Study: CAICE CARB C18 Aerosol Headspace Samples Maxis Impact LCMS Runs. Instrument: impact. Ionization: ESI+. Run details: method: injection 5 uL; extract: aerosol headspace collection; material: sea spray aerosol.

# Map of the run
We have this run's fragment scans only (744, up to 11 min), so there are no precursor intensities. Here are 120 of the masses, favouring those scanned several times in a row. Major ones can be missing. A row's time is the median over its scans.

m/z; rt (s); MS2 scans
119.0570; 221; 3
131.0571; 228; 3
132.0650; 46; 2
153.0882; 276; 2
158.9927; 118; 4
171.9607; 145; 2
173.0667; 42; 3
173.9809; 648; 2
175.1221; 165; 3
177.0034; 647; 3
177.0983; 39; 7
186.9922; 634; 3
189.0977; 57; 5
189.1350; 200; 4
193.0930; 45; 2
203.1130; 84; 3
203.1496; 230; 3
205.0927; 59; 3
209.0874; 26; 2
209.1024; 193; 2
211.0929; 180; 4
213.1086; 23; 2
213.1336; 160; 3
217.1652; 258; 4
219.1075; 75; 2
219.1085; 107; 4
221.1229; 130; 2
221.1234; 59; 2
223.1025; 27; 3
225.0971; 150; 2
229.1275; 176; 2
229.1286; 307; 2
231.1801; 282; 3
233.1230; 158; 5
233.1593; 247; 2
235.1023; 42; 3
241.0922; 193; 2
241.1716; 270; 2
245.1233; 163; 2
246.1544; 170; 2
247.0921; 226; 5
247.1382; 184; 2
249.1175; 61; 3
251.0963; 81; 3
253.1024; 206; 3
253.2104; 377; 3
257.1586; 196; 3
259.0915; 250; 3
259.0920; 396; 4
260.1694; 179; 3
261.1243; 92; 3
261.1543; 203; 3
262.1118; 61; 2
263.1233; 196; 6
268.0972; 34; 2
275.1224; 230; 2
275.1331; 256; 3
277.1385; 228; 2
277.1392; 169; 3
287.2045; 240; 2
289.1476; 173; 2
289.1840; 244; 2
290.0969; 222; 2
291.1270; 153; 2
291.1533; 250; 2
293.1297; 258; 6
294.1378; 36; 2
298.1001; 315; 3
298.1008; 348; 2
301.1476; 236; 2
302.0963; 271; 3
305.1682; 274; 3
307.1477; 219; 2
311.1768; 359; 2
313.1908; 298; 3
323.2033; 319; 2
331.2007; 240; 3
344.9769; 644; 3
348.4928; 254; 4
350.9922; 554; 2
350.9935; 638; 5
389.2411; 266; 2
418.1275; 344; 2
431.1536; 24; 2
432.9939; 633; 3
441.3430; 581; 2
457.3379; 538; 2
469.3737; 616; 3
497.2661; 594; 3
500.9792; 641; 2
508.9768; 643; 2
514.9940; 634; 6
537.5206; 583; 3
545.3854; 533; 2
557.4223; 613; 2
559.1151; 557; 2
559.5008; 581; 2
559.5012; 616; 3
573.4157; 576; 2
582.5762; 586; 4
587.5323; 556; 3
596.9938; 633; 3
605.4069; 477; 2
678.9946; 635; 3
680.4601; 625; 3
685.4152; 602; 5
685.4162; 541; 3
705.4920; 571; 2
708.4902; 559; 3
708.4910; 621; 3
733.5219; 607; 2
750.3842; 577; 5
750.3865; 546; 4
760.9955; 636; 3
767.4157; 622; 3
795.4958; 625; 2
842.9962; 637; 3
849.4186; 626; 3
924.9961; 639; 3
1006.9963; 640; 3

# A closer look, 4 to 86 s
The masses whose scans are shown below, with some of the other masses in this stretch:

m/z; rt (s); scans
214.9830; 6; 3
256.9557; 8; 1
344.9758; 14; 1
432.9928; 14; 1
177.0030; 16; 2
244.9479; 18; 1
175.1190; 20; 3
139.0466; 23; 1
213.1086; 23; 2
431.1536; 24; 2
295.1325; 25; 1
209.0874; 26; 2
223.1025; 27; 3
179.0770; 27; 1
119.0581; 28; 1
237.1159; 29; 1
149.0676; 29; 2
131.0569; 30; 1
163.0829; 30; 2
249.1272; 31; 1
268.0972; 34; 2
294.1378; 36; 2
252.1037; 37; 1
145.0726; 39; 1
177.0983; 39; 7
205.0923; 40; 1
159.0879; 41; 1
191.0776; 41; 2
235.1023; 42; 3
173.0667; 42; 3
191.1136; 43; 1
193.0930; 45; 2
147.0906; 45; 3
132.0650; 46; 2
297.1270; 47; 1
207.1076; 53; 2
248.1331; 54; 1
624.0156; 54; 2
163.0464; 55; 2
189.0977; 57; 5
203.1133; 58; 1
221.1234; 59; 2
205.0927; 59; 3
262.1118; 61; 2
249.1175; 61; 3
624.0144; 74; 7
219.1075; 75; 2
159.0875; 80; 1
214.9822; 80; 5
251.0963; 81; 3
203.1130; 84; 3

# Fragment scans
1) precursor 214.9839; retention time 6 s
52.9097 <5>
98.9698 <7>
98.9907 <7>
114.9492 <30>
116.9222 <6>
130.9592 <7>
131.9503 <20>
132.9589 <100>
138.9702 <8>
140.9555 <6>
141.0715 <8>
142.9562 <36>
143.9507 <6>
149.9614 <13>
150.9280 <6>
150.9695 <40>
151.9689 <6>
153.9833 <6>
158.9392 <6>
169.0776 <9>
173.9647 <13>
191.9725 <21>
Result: Reads as inorganic or metal-containing ion. A better scan would help confirm this.

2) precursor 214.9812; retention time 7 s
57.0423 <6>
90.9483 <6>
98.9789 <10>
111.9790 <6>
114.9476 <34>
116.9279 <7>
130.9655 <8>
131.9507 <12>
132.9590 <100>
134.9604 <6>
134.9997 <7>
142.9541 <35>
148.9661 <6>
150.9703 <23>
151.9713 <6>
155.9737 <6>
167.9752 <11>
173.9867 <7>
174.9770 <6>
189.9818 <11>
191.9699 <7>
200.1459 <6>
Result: Reads as inorganic or metal-containing ion.

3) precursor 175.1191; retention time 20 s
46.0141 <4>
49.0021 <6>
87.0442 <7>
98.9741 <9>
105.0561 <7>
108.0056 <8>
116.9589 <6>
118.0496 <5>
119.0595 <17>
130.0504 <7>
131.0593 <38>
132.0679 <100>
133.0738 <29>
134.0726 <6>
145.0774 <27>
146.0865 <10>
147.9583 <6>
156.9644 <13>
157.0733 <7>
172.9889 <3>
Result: Small ions: 118.0496 C4H8NO3+.

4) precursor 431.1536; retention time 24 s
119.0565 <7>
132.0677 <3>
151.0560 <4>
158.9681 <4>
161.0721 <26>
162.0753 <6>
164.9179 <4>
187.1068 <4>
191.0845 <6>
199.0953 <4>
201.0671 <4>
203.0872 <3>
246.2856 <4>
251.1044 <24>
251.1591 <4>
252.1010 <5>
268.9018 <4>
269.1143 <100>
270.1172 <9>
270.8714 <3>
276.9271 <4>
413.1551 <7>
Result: Ranked ion formulas (unconfirmed): C23H24N2NaO5+, score 0.13; C20H23N4O7+, score 0.12.

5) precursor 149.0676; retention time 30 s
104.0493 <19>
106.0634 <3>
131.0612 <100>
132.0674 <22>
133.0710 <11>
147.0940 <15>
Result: C8H9N2O+; most likely C8H8N2O as [M+H]+. No structure assigned.
Ranked candidates for C8H8N2O [M+H]+:
  1H-benzimidazol-2-ylmethanol, OCc1nc2ccccc2[nH]1, p=24%
  none of these, p=76%
Peak formulas, by exact mass:
  104.0493 C7H6N+ (loss of CH3NO)

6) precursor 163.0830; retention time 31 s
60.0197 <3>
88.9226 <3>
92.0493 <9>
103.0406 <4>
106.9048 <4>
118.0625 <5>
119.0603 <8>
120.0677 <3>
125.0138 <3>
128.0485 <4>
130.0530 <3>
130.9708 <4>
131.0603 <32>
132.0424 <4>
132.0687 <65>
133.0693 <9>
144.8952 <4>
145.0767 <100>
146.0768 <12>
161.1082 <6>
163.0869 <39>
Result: C9H11N2O+; most likely C9H10N2O as [M+H]+. No structure assigned.
Peak formulas, by exact mass:
  163.0869 precursor
  145.0767 C9H9N2+ (loss of H2O)
  128.0485 C9H6N+ (loss of H2O + NH3)
  119.0603 C7H7N2+ (loss of C2H4O)
  92.0493 C6H6N+ (loss of C3H5NO)

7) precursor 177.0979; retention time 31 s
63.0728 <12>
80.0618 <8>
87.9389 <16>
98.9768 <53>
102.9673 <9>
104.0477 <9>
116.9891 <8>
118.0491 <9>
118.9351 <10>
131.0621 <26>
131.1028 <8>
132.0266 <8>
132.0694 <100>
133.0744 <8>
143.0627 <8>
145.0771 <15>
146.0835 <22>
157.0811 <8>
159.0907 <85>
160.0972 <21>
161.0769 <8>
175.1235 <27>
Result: Small ions: 118.0491 C4H8NO3+.

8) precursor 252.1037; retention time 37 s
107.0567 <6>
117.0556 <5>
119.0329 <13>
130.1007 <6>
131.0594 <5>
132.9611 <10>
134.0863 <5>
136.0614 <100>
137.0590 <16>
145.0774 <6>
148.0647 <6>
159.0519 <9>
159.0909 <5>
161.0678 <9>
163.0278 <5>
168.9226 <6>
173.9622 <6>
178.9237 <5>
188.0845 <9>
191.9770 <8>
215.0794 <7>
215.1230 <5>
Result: Ranked ion formulas (unconfirmed): C9H18NO7+, score 0.13.

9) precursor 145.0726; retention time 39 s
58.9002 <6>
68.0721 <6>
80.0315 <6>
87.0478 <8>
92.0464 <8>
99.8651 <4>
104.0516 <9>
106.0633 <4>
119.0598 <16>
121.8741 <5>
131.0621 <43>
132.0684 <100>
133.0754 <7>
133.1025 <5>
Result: C9H9N2+; most likely C9H8N2 as [M+H]+. No structure assigned.
Peak formulas, by exact mass:
  119.0598 C7H7N2+ (loss of C2H2)
  106.0633 C7H8N+ (loss of C2HN)

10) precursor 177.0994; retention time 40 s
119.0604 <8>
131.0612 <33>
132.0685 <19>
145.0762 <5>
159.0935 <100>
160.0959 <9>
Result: C10H13N2O+; most likely C10H12N2O as [M+H]+. No structure assigned.
Ranked candidates for C10H12N2O [M+H]+:
  3-(1H-benzimidazol-2-yl)propan-1-ol, OCCCc1nc2ccccc2[nH]1, p=45%
  none of these, p=55%
Peak formulas, by exact mass:
  159.0935 C10H11N2+ (loss of H2O)
  145.0762 C9H9N2+ (loss of CH4O)
  119.0604 C7H7N2+ (loss of C3H6O)

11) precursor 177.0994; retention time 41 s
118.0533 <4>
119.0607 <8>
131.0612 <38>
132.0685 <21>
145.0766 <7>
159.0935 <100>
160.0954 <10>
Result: C10H13N2O+; most likely C10H12N2O as [M+H]+. No structure assigned.
Ranked candidates for C10H12N2O [M+H]+:
  3-(1H-benzimidazol-2-yl)propan-1-ol, OCCCc1nc2ccccc2[nH]1, p=45%
  none of these, p=55%
Peak formulas, by exact mass:
  159.0935 C10H11N2+ (loss of H2O)
  145.0766 C9H9N2+ (loss of CH4O)
  119.0607 C7H7N2+ (loss of C3H6O)

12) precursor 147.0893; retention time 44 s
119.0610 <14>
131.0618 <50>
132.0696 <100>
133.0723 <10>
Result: [M+H]+ of C9H10N2; best candidate, uncertain: 2-Ethylbenzimidazole, CCc1nc2ccccc2[nH]1.
Ranked candidates for C9H10N2 [M+H]+:
  2-Ethylbenzimidazole, CCc1nc2ccccc2[nH]1, p=64%
  none of these, p=36%
Peak formulas, by exact mass:
  119.0610 C7H7N2+ (loss of C2H4)

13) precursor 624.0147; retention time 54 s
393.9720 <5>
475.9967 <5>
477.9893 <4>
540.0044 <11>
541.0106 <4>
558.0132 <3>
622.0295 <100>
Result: Reads as inorganic or metal-containing ion. A better scan would help confirm this.

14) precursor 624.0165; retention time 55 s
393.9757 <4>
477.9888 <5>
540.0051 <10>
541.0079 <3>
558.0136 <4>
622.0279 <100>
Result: Reads as inorganic or metal-containing ion. A better scan would help confirm this.

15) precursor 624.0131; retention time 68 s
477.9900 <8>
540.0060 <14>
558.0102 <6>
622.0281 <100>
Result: Reads as inorganic or metal-containing ion. A better scan would help confirm this.

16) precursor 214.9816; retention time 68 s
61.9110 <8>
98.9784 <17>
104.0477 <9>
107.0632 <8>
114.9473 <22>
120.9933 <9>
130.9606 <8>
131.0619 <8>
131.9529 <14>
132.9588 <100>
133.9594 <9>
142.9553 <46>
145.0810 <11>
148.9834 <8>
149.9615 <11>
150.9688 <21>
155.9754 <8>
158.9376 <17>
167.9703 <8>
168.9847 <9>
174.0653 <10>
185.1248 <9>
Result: Reads as inorganic or metal-containing ion.

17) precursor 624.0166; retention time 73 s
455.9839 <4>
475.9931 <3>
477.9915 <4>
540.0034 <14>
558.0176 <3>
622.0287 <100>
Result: Reads as inorganic or metal-containing ion. A better scan would help confirm this.

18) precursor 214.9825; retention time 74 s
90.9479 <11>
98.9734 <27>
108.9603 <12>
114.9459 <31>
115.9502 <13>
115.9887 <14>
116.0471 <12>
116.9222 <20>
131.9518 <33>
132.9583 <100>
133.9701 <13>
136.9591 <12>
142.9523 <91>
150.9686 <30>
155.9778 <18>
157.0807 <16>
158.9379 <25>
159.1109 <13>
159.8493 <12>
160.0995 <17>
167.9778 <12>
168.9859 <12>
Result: Reads as inorganic or metal-containing ion. A better scan would help confirm this.

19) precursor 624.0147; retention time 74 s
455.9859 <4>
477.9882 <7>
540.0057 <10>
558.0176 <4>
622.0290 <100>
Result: Reads as inorganic or metal-containing ion. A better scan would help confirm this.

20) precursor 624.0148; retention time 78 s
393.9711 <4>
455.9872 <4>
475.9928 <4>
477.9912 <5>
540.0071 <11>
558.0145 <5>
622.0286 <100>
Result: Reads as inorganic or metal-containing ion. A better scan would help confirm this.

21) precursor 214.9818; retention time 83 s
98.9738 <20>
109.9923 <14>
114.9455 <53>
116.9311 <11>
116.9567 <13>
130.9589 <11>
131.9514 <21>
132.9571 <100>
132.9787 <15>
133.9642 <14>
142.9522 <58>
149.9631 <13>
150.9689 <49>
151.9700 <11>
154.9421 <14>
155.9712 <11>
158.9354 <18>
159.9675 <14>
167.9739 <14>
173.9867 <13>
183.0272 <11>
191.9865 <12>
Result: Reads as inorganic or metal-containing ion.

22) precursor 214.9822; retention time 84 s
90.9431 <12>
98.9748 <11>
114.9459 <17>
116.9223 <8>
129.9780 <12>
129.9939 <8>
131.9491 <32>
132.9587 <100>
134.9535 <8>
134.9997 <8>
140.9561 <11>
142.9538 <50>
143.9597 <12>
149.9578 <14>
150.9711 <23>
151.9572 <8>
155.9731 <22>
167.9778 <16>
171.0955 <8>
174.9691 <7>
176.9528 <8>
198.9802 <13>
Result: Reads as inorganic or metal-containing ion.

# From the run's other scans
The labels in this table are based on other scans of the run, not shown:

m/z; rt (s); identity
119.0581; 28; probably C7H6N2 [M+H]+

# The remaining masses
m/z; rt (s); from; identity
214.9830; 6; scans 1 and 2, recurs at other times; probably an inorganic or metal-containing ion (perhaps background, or a peak's tail)
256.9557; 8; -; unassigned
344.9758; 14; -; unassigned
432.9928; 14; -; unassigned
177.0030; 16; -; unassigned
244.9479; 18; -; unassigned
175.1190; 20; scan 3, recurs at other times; unassigned (perhaps background, or a peak's tail)
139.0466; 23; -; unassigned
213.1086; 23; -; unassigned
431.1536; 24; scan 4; unassigned
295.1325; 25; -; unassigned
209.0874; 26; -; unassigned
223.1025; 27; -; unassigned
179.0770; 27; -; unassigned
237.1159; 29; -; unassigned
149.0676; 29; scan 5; probably C8H8N2O [M+H]+
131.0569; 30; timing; probably [M+H-H2O]+ of the molecule that gives 149.0676 (C8H8N2O)
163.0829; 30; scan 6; probably C9H10N2O [M+H]+
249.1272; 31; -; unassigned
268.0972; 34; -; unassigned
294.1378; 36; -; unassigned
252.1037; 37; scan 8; unassigned
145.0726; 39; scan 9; probably C9H8N2 [M+H]+
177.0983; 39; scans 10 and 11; probably C10H12N2O [M+H]+
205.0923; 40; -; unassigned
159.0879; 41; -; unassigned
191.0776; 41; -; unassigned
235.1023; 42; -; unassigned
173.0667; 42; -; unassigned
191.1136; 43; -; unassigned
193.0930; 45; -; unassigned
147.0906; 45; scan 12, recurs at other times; tentatively 2-Ethylbenzimidazole, C9H10N2 [M+H]+ (perhaps background, or a peak's tail)
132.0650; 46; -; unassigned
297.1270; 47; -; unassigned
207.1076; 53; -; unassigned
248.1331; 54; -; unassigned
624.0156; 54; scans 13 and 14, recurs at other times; probably an inorganic or metal-containing ion (perhaps background, or a peak's tail)
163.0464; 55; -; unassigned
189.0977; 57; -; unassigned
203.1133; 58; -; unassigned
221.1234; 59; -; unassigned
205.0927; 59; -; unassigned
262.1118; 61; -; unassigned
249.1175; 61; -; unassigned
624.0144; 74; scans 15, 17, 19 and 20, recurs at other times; probably an inorganic or metal-containing ion (perhaps background, or a peak's tail)
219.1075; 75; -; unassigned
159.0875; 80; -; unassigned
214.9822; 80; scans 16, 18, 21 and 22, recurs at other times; probably an inorganic or metal-containing ion (perhaps background, or a peak's tail)
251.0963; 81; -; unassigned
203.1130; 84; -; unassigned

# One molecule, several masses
- At 29 s, 2 masses probably come from one molecule, C8H8N2O: 149.0676 [M+H]+ and 131.0569 [M+H-H2O]+.